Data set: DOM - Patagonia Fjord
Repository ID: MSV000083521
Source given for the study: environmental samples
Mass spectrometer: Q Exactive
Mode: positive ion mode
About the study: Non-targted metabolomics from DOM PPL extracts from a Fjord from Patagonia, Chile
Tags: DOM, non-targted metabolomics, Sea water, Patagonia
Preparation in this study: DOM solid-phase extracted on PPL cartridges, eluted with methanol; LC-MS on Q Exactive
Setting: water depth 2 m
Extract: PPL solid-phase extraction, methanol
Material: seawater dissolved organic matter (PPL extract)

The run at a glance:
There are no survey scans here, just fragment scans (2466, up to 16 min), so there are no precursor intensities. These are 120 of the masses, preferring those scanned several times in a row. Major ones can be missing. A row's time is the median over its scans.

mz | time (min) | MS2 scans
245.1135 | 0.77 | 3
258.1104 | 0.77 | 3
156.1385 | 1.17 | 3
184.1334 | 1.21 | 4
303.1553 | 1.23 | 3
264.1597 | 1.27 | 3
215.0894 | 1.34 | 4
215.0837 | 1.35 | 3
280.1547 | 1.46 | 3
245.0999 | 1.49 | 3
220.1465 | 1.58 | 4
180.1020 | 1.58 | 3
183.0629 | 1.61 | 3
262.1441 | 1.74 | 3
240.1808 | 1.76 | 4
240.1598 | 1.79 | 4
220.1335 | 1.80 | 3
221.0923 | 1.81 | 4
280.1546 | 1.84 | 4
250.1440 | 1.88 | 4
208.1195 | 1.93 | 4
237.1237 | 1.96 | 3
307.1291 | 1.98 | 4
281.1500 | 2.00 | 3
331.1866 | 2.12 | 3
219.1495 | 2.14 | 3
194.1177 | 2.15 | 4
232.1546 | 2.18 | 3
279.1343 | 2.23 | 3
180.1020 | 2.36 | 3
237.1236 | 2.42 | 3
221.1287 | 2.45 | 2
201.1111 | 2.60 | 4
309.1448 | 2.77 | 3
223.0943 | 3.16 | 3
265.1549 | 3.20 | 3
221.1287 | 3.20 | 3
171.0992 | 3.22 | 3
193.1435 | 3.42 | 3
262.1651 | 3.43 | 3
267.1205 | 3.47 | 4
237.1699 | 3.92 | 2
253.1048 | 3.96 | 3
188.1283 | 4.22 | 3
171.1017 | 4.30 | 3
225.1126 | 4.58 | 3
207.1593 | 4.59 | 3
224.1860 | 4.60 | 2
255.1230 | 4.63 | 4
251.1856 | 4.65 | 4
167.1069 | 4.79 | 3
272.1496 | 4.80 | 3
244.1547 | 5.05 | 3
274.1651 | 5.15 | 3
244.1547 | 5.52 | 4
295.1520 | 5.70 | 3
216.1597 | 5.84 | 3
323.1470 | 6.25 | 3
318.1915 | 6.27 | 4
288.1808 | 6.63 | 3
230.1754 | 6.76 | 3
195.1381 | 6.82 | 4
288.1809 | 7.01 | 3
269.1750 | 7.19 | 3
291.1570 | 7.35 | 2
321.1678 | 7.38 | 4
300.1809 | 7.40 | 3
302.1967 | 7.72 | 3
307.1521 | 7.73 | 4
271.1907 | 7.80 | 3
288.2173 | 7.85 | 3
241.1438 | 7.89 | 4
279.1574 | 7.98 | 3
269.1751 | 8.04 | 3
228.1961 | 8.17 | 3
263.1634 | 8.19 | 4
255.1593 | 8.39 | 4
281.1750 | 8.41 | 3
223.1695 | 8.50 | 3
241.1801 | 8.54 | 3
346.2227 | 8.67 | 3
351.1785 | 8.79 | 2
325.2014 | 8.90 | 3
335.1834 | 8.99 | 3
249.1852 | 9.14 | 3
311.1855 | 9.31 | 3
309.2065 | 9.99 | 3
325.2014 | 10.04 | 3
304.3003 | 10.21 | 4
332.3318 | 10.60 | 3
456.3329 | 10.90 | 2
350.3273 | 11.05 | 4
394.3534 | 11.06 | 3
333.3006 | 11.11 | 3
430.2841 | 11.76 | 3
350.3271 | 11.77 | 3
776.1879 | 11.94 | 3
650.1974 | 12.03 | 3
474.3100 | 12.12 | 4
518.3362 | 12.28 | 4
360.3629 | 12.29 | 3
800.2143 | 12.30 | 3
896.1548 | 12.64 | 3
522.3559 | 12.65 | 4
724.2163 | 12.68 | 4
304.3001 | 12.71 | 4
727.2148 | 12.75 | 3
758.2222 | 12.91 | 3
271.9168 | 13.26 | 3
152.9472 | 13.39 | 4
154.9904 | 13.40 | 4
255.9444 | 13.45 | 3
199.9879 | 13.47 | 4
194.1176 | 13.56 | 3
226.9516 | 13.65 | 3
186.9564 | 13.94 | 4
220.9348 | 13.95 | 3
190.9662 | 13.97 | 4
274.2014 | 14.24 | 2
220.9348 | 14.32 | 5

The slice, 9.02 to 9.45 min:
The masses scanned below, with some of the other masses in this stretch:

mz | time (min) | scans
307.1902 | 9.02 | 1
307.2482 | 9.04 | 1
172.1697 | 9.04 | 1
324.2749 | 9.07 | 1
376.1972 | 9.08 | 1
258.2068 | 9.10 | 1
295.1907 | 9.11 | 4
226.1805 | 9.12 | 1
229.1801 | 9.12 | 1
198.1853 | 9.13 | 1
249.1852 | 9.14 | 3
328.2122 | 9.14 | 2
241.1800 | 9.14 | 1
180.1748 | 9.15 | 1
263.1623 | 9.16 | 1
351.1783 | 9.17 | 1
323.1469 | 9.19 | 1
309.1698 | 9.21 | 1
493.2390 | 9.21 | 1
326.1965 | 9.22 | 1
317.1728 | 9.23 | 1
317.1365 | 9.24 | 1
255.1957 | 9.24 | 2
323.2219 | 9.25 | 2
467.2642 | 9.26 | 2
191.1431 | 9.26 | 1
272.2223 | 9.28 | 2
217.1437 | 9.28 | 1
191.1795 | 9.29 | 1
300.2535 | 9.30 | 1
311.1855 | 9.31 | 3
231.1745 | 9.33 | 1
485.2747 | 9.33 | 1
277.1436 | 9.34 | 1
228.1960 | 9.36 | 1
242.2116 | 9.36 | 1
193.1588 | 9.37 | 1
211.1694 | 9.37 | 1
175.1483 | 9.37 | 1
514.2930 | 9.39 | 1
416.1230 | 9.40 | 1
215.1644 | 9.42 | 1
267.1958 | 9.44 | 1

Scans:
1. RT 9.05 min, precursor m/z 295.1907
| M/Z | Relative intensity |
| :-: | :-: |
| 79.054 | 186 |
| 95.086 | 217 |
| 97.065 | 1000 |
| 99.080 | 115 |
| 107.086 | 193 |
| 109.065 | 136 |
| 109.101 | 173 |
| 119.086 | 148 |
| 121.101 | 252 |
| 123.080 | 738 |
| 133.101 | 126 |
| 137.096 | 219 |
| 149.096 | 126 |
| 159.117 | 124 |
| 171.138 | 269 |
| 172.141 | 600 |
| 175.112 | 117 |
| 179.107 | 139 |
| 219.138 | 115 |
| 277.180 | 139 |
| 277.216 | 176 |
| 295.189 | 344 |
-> Composition C17H27O4+; not identified further. Confidence 0.99.
Peak assignments: 295.189: C17H27O4+ precursor | 277.180: C17H25O3+ | 219.138: C14H19O2+ | 179.107: C11H15O2+ | 175.112: C12H15O+ | 171.138: C10H19O2+ | 159.117: C12H15+ | 149.096: C10H13O+ | 137.096: C9H13O+ | 133.101: C10H13+ | 119.086: C9H11+ | 109.101: C8H13+ | 109.065: C7H9O+ | 107.086: C8H11+ | 99.080: C6H11O+ | 97.065: C6H9O+ | 95.086: C7H11+ | 79.054: C6H7+

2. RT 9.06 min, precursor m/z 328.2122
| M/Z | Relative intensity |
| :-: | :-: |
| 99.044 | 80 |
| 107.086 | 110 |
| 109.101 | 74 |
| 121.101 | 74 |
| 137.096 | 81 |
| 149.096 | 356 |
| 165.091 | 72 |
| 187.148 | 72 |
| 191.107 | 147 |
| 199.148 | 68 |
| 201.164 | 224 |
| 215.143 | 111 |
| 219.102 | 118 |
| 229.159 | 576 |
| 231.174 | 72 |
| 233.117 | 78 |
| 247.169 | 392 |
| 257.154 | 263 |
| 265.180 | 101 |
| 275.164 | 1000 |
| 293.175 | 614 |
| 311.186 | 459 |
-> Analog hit: Isolactarorufin | CC1(C)CC2C(C1)C(C)(O)C13CC1(COC3=O)C2O | [M+NH4]+ | delta +44.0262 | +C2H4O. Ion C17H30NO5+, neutral C17H26O5. Treat the relationship as a lead only.
Peak assignments: 311.186: C17H27O5+ | 293.175: C17H25O4+ | 275.164: C17H23O3+ | 265.180: C16H25O3+ | 257.154: C17H21O2+ | 247.169: C16H23O2+ | 229.159: C16H21O+ | 215.143: C15H19O+ | 165.091: C10H13O2+ | 149.096: C10H13O+ | 137.096: C9H13O+ | 107.086: C8H11+ | 99.044: C5H7O2+

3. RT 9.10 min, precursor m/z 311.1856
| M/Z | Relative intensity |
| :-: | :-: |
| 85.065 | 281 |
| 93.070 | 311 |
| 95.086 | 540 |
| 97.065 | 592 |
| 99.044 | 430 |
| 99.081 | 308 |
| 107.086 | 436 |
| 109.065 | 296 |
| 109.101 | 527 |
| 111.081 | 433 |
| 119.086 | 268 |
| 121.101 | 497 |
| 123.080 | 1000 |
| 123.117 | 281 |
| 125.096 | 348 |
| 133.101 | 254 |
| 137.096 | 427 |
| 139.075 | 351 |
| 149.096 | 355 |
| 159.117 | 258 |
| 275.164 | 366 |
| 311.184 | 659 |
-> Composition C17H27O5+; not identified further. Confidence 0.93.
Peak assignments: 311.184: C17H27O5+ precursor | 275.164: C17H23O3+ | 159.117: C12H15+ | 149.096: C10H13O+ | 139.075: C8H11O2+ | 137.096: C9H13O+ | 133.101: C10H13+ | 125.096: C8H13O+ | 123.117: C9H15+ | 119.086: C9H11+ | 111.081: C7H11O+ | 109.101: C8H13+ | 109.065: C7H9O+ | 107.086: C8H11+ | 99.081: C6H11O+ | 99.044: C5H7O2+ | 97.065: C6H9O+ | 95.086: C7H11+ | 93.070: C7H9+ | 85.065: C5H9O+

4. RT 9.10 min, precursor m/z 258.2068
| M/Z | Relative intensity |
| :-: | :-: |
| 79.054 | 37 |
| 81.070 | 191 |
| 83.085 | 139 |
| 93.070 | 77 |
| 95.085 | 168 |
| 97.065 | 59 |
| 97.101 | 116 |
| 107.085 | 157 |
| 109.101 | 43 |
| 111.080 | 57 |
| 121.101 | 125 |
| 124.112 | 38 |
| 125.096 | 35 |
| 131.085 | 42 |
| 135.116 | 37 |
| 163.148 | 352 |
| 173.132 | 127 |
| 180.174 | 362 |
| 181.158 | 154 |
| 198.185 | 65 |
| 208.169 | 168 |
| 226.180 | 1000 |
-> Composition C14H28NO3+; not identified further. Confidence 1.00. Likely class: Fatty Acyls.
Peak assignments: 226.180: C13H24NO2+ | 208.169: C13H22NO+ | 198.185: C12H24NO+ | 181.158: C12H21O+ | 180.174: C12H22N+ | 173.132: C13H17+ | 163.148: C12H19+ | 131.085: C10H11+ | 111.080: C7H11O+ | 109.101: C8H13+ | 107.085: C8H11+ | 97.101: C7H13+ | 97.065: C6H9O+ | 95.085: C7H11+ | 93.070: C7H9+ | 83.085: C6H11+ | 81.070: C6H9+

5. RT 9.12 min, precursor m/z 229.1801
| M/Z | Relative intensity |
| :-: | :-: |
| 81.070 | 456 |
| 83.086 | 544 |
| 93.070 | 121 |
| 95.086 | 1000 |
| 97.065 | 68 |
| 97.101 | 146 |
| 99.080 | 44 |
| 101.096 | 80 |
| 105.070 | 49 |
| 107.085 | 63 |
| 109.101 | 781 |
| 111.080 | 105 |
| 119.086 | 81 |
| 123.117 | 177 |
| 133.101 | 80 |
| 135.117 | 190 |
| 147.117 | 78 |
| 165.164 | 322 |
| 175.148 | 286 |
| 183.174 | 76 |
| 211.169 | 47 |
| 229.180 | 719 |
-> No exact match. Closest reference: Brassylic acid, O=C(O)CCCCCCCCCCCC(=O)O ([M+H-H2O]+ 227.1642), shifted by +2.0157 (+H2). Ion formula C13H25O3+. Reads as two more hydrogens (a reduced form). The link is tentative.
Peak assignments: 229.180: C13H25O3+ precursor | 211.169: C13H23O2+ | 183.174: C12H23O+ | 175.148: C13H19+ | 165.164: C12H21+ | 147.117: C11H15+ | 135.117: C10H15+ | 133.101: C10H13+ | 123.117: C9H15+ | 119.086: C9H11+ | 111.080: C7H11O+ | 109.101: C8H13+ | 107.085: C8H11+ | 105.070: C8H9+ | 101.096: C6H13O+ | 99.080: C6H11O+ | 97.101: C7H13+ | 97.065: C6H9O+ | 95.086: C7H11+ | 93.070: C7H9+ | 83.086: C6H11+ | 81.070: C6H9+

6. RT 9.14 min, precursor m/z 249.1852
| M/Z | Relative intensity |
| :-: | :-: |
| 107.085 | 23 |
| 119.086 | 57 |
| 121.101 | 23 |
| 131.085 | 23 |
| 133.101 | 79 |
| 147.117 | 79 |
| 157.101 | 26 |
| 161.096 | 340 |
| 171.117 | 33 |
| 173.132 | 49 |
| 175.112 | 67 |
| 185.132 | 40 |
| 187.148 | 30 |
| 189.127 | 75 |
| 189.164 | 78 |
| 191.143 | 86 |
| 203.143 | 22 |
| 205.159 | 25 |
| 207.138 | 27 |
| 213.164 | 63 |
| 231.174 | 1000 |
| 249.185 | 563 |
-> Composition C16H25O2+; not identified further. Confidence 1.00.
Peak assignments: 249.185: C16H25O2+ precursor | 231.174: C16H23O+ | 213.164: C16H21+ | 191.143: C13H19O+ | 189.164: C14H21+ | 189.127: C13H17O+ | 185.132: C14H17+ | 175.112: C12H15O+ | 173.132: C13H17+ | 161.096: C11H13O+ | 147.117: C11H15+ | 133.101: C10H13+ | 119.086: C9H11+

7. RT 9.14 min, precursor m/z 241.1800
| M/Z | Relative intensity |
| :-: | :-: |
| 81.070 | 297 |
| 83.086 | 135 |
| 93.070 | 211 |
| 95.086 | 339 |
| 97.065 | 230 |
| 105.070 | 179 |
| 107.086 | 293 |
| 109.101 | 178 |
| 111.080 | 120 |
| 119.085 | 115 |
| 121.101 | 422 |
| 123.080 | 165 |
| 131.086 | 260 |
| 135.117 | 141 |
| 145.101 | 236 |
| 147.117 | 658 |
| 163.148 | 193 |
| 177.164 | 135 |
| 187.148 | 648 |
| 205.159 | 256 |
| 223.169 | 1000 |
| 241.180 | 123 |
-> Tentatively the lipid FA 14:2;O (C14H24O3, [M+H]+). Confidence 0.51.
Peak assignments: 241.180: C14H25O3+ precursor | 223.169: C14H23O2+ | 205.159: C14H21O+ | 187.148: C14H19+ | 177.164: C13H21+ | 163.148: C12H19+ | 147.117: C11H15+ | 145.101: C11H13+ | 135.117: C10H15+ | 131.086: C10H11+ | 119.085: C9H11+ | 111.080: C7H11O+ | 109.101: C8H13+ | 107.086: C8H11+ | 105.070: C8H9+ | 97.065: C6H9O+ | 95.086: C7H11+ | 93.070: C7H9+ | 83.086: C6H11+ | 81.070: C6H9+

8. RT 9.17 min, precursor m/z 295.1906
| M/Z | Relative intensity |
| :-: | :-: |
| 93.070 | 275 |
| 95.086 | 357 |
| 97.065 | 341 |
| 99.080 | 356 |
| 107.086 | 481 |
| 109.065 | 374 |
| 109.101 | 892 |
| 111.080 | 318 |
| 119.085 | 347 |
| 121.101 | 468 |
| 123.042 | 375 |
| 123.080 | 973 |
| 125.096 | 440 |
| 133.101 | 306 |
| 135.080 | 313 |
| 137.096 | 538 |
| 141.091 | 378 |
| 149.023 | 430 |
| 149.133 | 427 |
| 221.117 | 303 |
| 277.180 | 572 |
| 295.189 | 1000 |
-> Composition C17H27O4+; not identified further. Confidence 0.99.
Peak assignments: 295.189: C17H27O4+ precursor | 277.180: C17H25O3+ | 221.117: C13H17O3+ | 149.133: C11H17+ | 149.023: C8H5O3+ | 141.091: C8H13O2+ | 137.096: C9H13O+ | 135.080: C9H11O+ | 133.101: C10H13+ | 125.096: C8H13O+ | 119.085: C9H11+ | 111.080: C7H11O+ | 109.101: C8H13+ | 109.065: C7H9O+ | 107.086: C8H11+ | 99.080: C6H11O+ | 97.065: C6H9O+ | 95.086: C7H11+ | 93.070: C7H9+

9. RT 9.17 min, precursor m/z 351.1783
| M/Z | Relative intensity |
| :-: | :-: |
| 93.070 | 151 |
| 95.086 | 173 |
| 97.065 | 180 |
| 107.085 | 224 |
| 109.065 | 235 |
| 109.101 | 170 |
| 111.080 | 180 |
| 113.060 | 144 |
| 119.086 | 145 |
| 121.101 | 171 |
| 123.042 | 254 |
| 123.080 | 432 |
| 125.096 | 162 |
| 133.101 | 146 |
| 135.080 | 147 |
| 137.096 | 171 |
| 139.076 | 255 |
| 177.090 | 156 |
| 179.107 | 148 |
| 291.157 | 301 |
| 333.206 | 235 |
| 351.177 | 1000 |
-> Best ion formula, uncertain: C17H28NaO6+. Confidence 0.60.
Peak assignments: 351.177: C17H28NaO6+ precursor | 291.157: C15H24NaO4+ | 179.107: C11H15O2+ | 177.090: C9H14NaO2+ | 139.076: C8H11O2+ | 137.096: C9H13O+ | 135.080: C9H11O+ | 133.101: C10H13+ | 125.096: C8H13O+ | 123.042: C5H8NaO2+ | 119.086: C9H11+ | 113.060: C6H9O2+ | 111.080: C7H11O+ | 109.101: C8H13+ | 109.065: C7H9O+ | 107.085: C8H11+ | 97.065: C6H9O+ | 95.086: C7H11+ | 93.070: C7H9+

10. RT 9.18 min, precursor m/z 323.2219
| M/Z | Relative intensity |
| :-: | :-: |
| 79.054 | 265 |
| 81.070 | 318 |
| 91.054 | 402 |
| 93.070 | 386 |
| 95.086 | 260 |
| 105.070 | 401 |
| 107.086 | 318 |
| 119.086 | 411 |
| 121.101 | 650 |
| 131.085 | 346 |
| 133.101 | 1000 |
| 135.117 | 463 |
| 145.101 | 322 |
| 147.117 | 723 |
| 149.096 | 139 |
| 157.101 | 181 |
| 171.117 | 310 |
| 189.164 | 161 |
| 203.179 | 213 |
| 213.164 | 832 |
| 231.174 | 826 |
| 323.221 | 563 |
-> Composition C19H31O4+; not identified further. Confidence 1.00.
Peak assignments: 323.221: C19H31O4+ precursor | 231.174: C16H23O+ | 213.164: C16H21+ | 203.179: C15H23+ | 189.164: C14H21+ | 171.117: C13H15+ | 157.101: C12H13+ | 149.096: C10H13O+ | 147.117: C11H15+ | 145.101: C11H13+ | 135.117: C10H15+ | 133.101: C10H13+ | 131.085: C10H11+ | 119.086: C9H11+ | 107.086: C8H11+ | 105.070: C8H9+ | 95.086: C7H11+ | 93.070: C7H9+ | 91.054: C7H7+ | 81.070: C6H9+ | 79.054: C6H7+

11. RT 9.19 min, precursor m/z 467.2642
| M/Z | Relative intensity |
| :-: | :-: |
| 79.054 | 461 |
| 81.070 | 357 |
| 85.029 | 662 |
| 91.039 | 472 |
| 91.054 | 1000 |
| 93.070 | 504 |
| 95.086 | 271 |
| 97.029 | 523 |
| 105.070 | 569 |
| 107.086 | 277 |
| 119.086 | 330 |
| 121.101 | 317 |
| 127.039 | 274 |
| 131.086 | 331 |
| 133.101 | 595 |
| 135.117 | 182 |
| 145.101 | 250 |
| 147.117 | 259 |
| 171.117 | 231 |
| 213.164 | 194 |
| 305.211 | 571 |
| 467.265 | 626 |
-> Probably MGMG 16:4, C25H40O9, as [M+H-H2O]+. Confidence 0.78.
Peak assignments: 467.265: C25H39O8+ precursor | 305.211: C19H29O3+ | 213.164: C16H21+ | 171.117: C13H15+ | 147.117: C11H15+ | 145.101: C11H13+ | 135.117: C10H15+ | 133.101: C10H13+ | 131.086: C10H11+ | 127.039: C6H7O3+ | 119.086: C9H11+ | 107.086: C8H11+ | 105.070: C8H9+ | 97.029: C5H5O2+ | 95.086: C7H11+ | 93.070: C7H9+ | 91.054: C7H7+ | 91.039: C3H7O3+ | 85.029: C4H5O2+ | 81.070: C6H9+ | 79.054: C6H7+

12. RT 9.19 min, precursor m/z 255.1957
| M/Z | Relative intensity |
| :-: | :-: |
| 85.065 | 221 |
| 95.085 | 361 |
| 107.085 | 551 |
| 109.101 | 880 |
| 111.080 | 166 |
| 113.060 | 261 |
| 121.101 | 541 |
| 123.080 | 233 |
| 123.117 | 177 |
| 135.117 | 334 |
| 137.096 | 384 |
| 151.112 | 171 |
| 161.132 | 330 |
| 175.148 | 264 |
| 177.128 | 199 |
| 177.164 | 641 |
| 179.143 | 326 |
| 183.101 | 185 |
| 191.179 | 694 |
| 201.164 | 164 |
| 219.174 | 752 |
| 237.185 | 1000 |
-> Composition C15H27O3+; not identified further. Confidence 1.00.
Peak assignments: 237.185: C15H25O2+ | 219.174: C15H23O+ | 201.164: C15H21+ | 191.179: C14H23+ | 183.101: C10H15O3+ | 179.143: C12H19O+ | 177.164: C13H21+ | 177.128: C12H17O+ | 175.148: C13H19+ | 161.132: C12H17+ | 151.112: C10H15O+ | 137.096: C9H13O+ | 135.117: C10H15+ | 123.117: C9H15+ | 113.060: C6H9O2+ | 111.080: C7H11O+ | 109.101: C8H13+ | 107.085: C8H11+ | 95.085: C7H11+ | 85.065: C5H9O+

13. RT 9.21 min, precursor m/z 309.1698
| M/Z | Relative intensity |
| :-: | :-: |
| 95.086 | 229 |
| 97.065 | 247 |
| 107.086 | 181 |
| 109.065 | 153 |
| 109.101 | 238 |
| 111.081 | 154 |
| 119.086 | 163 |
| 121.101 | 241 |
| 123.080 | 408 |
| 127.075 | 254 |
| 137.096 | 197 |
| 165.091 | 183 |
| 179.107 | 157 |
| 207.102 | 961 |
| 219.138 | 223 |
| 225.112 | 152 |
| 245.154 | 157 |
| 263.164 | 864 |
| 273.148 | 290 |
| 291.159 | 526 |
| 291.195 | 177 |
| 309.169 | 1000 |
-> Composition C17H25O5+; not identified further. Confidence 0.97.
Peak assignments: 309.169: C17H25O5+ precursor | 291.159: C17H23O4+ | 273.148: C17H21O3+ | 263.164: C16H23O3+ | 245.154: C16H21O2+ | 225.112: C12H17O4+ | 219.138: C14H19O2+ | 207.102: C12H15O3+ | 179.107: C11H15O2+ | 165.091: C10H13O2+ | 137.096: C9H13O+ | 127.075: C7H11O2+ | 119.086: C9H11+ | 111.081: C7H11O+ | 109.101: C8H13+ | 109.065: C7H9O+ | 107.086: C8H11+ | 97.065: C6H9O+ | 95.086: C7H11+

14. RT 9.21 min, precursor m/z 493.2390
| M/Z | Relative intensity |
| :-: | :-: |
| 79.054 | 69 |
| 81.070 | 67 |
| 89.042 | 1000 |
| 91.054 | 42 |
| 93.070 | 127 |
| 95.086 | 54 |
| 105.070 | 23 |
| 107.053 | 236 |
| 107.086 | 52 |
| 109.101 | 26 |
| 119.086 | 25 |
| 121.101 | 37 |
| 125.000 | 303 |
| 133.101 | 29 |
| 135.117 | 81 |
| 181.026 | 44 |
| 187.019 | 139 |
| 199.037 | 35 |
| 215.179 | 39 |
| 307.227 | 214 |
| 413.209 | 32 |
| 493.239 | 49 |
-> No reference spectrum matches. No confident formula. Fragments with one fitting formula: 135.117 C10H15+, 107.086 C8H11+, 95.086 C7H11+, 93.070 C7H9+, 81.070 C6H9+, 79.054 C6H7+.

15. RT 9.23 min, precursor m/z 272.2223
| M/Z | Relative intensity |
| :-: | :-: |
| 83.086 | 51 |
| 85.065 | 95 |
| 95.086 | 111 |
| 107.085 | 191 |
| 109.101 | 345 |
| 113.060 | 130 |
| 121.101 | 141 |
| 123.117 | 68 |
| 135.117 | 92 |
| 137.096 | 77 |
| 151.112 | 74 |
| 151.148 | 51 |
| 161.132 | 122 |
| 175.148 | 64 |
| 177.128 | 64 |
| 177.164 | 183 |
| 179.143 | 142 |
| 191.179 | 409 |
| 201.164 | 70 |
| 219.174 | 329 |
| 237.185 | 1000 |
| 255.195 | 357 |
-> C15H30NO3+; most likely C15H26O3 as [M+NH4]+. No structure assigned. Confidence 0.98.
Peak assignments: 255.195: C15H27O3+ | 237.185: C15H25O2+ | 219.174: C15H23O+ | 201.164: C15H21+ | 191.179: C14H23+ | 179.143: C12H19O+ | 177.164: C13H21+ | 177.128: C12H17O+ | 175.148: C13H19+ | 161.132: C12H17+ | 151.148: C11H19+ | 137.096: C9H13O+ | 135.117: C10H15+ | 123.117: C9H15+ | 113.060: C6H9O2+ | 109.101: C8H13+ | 107.085: C8H11+ | 95.086: C7H11+ | 85.065: C5H9O+ | 83.086: C6H11+

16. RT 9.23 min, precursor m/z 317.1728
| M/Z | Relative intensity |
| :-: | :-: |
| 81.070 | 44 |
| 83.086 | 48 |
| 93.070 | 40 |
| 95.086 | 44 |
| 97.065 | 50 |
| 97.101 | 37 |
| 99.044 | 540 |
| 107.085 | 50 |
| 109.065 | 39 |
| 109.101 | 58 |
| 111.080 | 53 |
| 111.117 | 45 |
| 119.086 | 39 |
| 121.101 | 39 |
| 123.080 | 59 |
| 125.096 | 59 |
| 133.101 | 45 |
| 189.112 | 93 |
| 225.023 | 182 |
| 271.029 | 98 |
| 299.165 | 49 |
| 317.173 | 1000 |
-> Composition C17H26NaO4+; not identified further. This ion alone may not settle the call. Confidence 0.97.
Peak assignments: 317.173: C17H26NaO4+ precursor | 189.112: C9H17O4+ | 133.101: C10H13+ | 125.096: C8H13O+ | 119.086: C9H11+ | 111.117: C8H15+ | 111.080: C7H11O+ | 109.101: C8H13+ | 109.065: C7H9O+ | 107.085: C8H11+ | 99.044: C5H7O2+ | 97.101: C7H13+ | 97.065: C6H9O+ | 95.086: C7H11+ | 93.070: C7H9+ | 83.086: C6H11+ | 81.070: C6H9+

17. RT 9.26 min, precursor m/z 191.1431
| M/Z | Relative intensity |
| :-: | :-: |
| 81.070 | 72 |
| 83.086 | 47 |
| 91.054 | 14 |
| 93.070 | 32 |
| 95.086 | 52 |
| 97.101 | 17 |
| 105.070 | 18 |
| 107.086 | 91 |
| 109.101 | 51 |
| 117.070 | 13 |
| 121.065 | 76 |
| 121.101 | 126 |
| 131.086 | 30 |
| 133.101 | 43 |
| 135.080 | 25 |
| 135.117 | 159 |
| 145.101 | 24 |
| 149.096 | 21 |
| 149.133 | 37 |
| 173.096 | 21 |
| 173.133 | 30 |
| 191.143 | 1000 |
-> Composition C13H19O+; not identified further. Confidence 1.00.
Possible structures (probability): 4-[(E)-but-2-enylidene]-3,5,5-trimethylcyclohex-2-en-1-one, CC=CC=C1C(C)=CC(=O)CC1(C)C as [M+H]+ 0.06 | 4-Oxo-.beta.-isodamascol, C=C(C)C(O)C1=C(C)C(=O)CCC1(C)C as [M+H-H2O]+ 0.04 | CC12C=CC(=O)CC1C(C)(C)C(O)CC2 as [M+H-H2O]+ 0.03 | something else 0.87
Peak assignments: 191.143: C13H19O+ precursor | 173.133: C13H17+ | 149.133: C11H17+ | 149.096: C10H13O+ | 145.101: C11H13+ | 135.117: C10H15+ | 135.080: C9H11O+ | 133.101: C10H13+ | 131.086: C10H11+ | 121.065: C8H9O+ | 117.070: C9H9+ | 109.101: C8H13+ | 107.086: C8H11+ | 105.070: C8H9+ | 97.101: C7H13+ | 95.086: C7H11+ | 93.070: C7H9+ | 91.054: C7H7+ | 83.086: C6H11+ | 81.070: C6H9+

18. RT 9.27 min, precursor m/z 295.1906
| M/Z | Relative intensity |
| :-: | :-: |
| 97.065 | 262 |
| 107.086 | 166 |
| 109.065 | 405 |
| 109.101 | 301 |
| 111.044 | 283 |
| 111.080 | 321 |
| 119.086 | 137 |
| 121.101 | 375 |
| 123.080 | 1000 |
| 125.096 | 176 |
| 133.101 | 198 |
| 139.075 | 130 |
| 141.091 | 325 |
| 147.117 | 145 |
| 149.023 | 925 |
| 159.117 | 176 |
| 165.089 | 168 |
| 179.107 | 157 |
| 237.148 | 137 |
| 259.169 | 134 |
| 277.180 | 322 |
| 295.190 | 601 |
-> Composition C17H27O4+; not identified further. Confidence 0.99.
Peak assignments: 295.190: C17H27O4+ precursor | 277.180: C17H25O3+ | 259.169: C17H23O2+ | 237.148: C14H21O3+ | 179.107: C11H15O2+ | 159.117: C12H15+ | 149.023: C8H5O3+ | 147.117: C11H15+ | 141.091: C8H13O2+ | 139.075: C8H11O2+ | 133.101: C10H13+ | 125.096: C8H13O+ | 119.086: C9H11+ | 111.080: C7H11O+ | 111.044: C6H7O2+ | 109.101: C8H13+ | 109.065: C7H9O+ | 107.086: C8H11+ | 97.065: C6H9O+

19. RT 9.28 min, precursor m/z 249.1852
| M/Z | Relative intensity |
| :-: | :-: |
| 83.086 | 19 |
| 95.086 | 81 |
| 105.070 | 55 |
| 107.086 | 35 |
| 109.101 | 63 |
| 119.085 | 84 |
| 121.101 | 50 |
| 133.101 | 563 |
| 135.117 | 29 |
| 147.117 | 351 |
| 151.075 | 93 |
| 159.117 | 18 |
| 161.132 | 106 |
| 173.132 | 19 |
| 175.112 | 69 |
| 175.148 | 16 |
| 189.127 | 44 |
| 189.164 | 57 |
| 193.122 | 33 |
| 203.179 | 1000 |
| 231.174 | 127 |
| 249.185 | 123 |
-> C16H25O2+; most likely C16H24O2 as [M+H]+. No structure assigned. Confidence 0.87.
Peak assignments: 249.185: C16H25O2+ precursor | 231.174: C16H23O+ | 203.179: C15H23+ | 189.164: C14H21+ | 189.127: C13H17O+ | 175.112: C12H15O+ | 161.132: C12H17+ | 151.075: C9H11O2+ | 147.117: C11H15+ | 133.101: C10H13+ | 119.085: C9H11+ | 109.101: C8H13+ | 105.070: C8H9+ | 95.086: C7H11+

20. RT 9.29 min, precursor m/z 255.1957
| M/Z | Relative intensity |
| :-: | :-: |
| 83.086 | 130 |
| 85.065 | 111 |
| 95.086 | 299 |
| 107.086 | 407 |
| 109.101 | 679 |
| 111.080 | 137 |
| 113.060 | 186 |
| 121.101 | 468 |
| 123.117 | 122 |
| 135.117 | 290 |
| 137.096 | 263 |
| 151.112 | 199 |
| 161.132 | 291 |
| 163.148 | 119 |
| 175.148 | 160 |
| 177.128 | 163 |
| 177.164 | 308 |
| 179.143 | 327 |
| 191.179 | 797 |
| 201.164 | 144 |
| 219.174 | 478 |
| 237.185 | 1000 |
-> Appears at about the same time as scan 15, and together they fit one molecule, C15H26O3, as [M+NH4]+ there and [M+H]+ here. That would make the ion C15H27O3+.
Peak assignments: 237.185: C15H25O2+ | 219.174: C15H23O+ | 201.164: C15H21+ | 191.179: C14H23+ | 179.143: C12H19O+ | 177.164: C13H21+ | 177.128: C12H17O+ | 175.148: C13H19+ | 163.148: C12H19+ | 161.132: C12H17+ | 151.112: C10H15O+ | 137.096: C9H13O+ | 135.117: C10H15+ | 123.117: C9H15+ | 113.060: C6H9O2+ | 111.080: C7H11O+ | 109.101: C8H13+ | 107.086: C8H11+ | 95.086: C7H11+ | 85.065: C5H9O+ | 83.086: C6H11+

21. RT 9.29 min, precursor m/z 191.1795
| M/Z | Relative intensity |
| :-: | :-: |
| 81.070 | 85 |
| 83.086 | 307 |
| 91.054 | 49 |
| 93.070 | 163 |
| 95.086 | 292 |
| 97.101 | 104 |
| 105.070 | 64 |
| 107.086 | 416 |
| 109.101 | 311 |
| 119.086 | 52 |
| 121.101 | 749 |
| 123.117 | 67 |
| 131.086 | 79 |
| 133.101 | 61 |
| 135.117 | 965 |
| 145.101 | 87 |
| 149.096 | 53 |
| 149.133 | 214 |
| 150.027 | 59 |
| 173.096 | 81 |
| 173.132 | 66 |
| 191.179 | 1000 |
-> Composition C14H23+; not identified further. Confidence 1.00.
Peak assignments: 191.179: C14H23+ precursor | 149.133: C11H17+ | 135.117: C10H15+ | 133.101: C10H13+ | 123.117: C9H15+ | 119.086: C9H11+ | 109.101: C8H13+ | 107.086: C8H11+ | 105.070: C8H9+ | 97.101: C7H13+ | 95.086: C7H11+ | 93.070: C7H9+ | 91.054: C7H7+ | 83.086: C6H11+ | 81.070: C6H9+

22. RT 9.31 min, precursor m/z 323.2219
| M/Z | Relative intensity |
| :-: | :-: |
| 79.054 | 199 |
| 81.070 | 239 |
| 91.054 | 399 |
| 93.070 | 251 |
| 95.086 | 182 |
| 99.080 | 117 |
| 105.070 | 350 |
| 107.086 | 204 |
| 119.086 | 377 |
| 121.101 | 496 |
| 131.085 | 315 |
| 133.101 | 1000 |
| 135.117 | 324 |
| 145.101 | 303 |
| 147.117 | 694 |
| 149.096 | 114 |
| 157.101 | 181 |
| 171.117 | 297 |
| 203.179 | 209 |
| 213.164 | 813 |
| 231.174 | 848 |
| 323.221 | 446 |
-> Composition C19H31O4+; not identified further. Confidence 1.00.
Peak assignments: 323.221: C19H31O4+ precursor | 231.174: C16H23O+ | 213.164: C16H21+ | 203.179: C15H23+ | 171.117: C13H15+ | 157.101: C12H13+ | 149.096: C10H13O+ | 147.117: C11H15+ | 145.101: C11H13+ | 135.117: C10H15+ | 133.101: C10H13+ | 131.085: C10H11+ | 119.086: C9H11+ | 107.086: C8H11+ | 105.070: C8H9+ | 99.080: C6H11O+ | 95.086: C7H11+ | 93.070: C7H9+ | 91.054: C7H7+ | 81.070: C6H9+ | 79.054: C6H7+

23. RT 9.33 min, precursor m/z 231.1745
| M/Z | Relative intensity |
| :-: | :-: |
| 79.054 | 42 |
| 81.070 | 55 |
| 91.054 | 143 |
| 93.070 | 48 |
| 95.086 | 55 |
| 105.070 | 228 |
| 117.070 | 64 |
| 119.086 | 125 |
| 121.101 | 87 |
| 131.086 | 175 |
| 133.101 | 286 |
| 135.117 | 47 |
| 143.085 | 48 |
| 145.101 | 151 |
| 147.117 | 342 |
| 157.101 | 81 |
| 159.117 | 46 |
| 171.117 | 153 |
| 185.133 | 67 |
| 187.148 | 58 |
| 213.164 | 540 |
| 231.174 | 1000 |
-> Composition C16H23O+; not identified further. Confidence 1.00.
Peak assignments: 231.174: C16H23O+ precursor | 213.164: C16H21+ | 187.148: C14H19+ | 185.133: C14H17+ | 171.117: C13H15+ | 159.117: C12H15+ | 157.101: C12H13+ | 147.117: C11H15+ | 145.101: C11H13+ | 143.085: C11H11+ | 135.117: C10H15+ | 133.101: C10H13+ | 131.086: C10H11+ | 119.086: C9H11+ | 117.070: C9H9+ | 105.070: C8H9+ | 95.086: C7H11+ | 93.070: C7H9+ | 91.054: C7H7+ | 81.070: C6H9+ | 79.054: C6H7+

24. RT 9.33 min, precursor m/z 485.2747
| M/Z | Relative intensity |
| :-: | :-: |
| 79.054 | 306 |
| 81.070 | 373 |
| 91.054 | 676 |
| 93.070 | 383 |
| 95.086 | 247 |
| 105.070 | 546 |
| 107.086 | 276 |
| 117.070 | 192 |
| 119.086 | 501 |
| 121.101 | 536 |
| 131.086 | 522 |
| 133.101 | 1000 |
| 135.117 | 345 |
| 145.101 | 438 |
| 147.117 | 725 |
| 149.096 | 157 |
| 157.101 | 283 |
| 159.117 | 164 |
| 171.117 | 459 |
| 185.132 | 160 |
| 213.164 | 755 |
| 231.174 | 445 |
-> Tentatively the lipid MGMG 16:4 (C25H40O9, [M+H]+). Confidence 0.60.
Peak assignments: 231.174: C16H23O+ | 213.164: C16H21+ | 185.132: C14H17+ | 171.117: C13H15+ | 159.117: C12H15+ | 157.101: C12H13+ | 149.096: C10H13O+ | 147.117: C11H15+ | 145.101: C11H13+ | 135.117: C10H15+ | 133.101: C10H13+ | 131.086: C10H11+ | 119.086: C9H11+ | 117.070: C9H9+ | 107.086: C8H11+ | 105.070: C8H9+ | 95.086: C7H11+ | 93.070: C7H9+ | 91.054: C7H7+ | 81.070: C6H9+ | 79.054: C6H7+

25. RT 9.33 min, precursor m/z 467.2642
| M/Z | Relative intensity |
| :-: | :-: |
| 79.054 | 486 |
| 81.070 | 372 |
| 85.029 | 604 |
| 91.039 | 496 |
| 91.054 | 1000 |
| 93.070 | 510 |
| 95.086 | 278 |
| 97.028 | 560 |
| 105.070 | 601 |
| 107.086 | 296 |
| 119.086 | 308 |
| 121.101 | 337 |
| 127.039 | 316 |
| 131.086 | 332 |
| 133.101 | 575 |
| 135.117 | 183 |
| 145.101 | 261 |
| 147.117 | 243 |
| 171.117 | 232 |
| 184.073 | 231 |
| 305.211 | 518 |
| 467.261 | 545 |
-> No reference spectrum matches. No confident formula. Losses from the precursor: C6H10O5 to 305.211. Fragments with one fitting formula: 171.117 C13H15+, 147.117 C11H15+, 145.101 C11H13+, 135.117 C10H15+, 133.101 C10H13+, 131.086 C10H11+, 127.039 C6H7O3+, 119.086 C9H11+, 107.086 C8H11+, 105.070 C8H9+, 97.028 C5H5O2+, 95.086 C7H11+, 93.070 C7H9+, 91.054 C7H7+, 91.039 C3H7O3+, 85.029 C4H5O2+, 81.070 C6H9+, 79.054 C6H7+. Possible markers: 91.054 (benzyl or tropylium).

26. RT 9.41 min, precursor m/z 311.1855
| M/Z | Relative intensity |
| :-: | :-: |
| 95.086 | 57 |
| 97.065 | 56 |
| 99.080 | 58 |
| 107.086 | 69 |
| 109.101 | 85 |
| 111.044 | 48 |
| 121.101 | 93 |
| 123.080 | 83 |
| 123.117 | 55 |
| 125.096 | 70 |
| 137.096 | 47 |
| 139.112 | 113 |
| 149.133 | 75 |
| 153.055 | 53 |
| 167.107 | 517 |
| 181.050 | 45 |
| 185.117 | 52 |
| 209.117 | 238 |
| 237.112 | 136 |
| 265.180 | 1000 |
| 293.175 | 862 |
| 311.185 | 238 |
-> C17H27O5+; most likely C17H26O5 as [M+H]+. No structure assigned. Confidence 0.86.
Peak assignments: 311.185: C17H27O5+ precursor | 293.175: C17H25O4+ | 265.180: C16H25O3+ | 237.112: C13H17O4+ | 209.117: C12H17O3+ | 185.117: C10H17O3+ | 181.050: C9H9O4+ | 167.107: C10H15O2+ | 153.055: C8H9O3+ | 149.133: C11H17+ | 139.112: C9H15O+ | 137.096: C9H13O+ | 125.096: C8H13O+ | 123.117: C9H15+ | 111.044: C6H7O2+ | 109.101: C8H13+ | 107.086: C8H11+ | 99.080: C6H11O+ | 97.065: C6H9O+ | 95.086: C7H11+

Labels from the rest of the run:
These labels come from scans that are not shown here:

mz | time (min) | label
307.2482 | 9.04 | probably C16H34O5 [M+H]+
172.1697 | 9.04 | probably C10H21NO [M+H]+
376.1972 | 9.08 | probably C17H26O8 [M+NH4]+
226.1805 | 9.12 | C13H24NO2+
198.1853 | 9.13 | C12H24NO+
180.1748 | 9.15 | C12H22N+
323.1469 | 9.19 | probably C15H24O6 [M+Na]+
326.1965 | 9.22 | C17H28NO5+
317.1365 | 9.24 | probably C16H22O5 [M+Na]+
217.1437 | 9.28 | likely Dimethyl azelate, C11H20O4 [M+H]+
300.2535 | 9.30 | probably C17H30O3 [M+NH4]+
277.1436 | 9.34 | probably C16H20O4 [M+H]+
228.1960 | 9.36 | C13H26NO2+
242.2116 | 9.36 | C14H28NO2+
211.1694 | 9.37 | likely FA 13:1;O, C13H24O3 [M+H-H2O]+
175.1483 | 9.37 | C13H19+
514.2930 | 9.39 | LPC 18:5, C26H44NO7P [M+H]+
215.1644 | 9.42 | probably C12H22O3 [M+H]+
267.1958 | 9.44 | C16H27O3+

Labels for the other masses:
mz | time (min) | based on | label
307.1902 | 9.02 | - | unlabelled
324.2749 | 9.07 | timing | probably [M+NH4]+ of the molecule that gives 307.2482 (C16H34O5)
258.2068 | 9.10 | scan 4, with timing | probably [M+NH4]+ of the molecule that gives 241.1800 (tentatively FA 14:2;O)
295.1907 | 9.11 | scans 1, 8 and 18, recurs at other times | C17H27O4+ (perhaps background, or a peak's tail)
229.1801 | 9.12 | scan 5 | C13H25O3+
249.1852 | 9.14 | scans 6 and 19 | probably C16H24O2 [M+H]+
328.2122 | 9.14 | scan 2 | probably C17H26O5 [M+NH4]+
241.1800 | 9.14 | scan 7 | tentatively FA 14:2;O, C14H24O3 [M+H]+
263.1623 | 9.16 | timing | probably [M+Na]+ of the molecule that gives 241.1800 (tentatively FA 14:2;O)
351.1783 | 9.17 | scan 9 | tentatively C17H28NaO6+
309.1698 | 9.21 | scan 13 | C17H25O5+
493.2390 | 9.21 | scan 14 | unlabelled
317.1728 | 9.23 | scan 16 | probably C17H26NaO4+
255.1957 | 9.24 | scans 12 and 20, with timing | probably [M+H]+ of the molecule that gives 272.2223 (C15H26O3)
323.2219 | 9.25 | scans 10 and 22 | C19H31O4+
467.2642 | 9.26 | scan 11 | likely MGMG 16:4, C25H40O9 [M+H-H2O]+
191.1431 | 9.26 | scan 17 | C13H19O+
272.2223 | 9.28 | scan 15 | probably C15H26O3 [M+NH4]+
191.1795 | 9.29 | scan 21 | C14H23+
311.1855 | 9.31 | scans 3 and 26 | probably C17H26O5 [M+H]+
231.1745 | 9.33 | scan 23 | C16H23O+
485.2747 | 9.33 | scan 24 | tentatively MGMG 16:4, C25H40O9 [M+H]+
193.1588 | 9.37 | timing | probably [M+H-2H2O]+ of the molecule that gives 211.1694 (likely FA 13:1;O)
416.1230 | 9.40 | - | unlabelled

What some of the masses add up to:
- At 9.04 min, 2 masses probably come from one molecule, C16H34O5: 307.2482 [M+H]+ and 324.2749 [M+NH4]+.
- At 9.14 min, 3 masses probably come from one molecule, tentatively FA 14:2;O (C14H24O3): 241.1800 [M+H]+, 263.1623 [M+Na]+ and 258.2068 [M+NH4]+.
- At 9.28 min, 2 masses probably come from one molecule, C15H26O3: 272.2223 [M+NH4]+ and 255.1957 [M+H]+.
- At 9.37 min, 2 masses probably come from one molecule, likely FA 13:1;O (C13H24O3): 211.1694 [M+H-H2O]+ and 193.1588 [M+H-2H2O]+.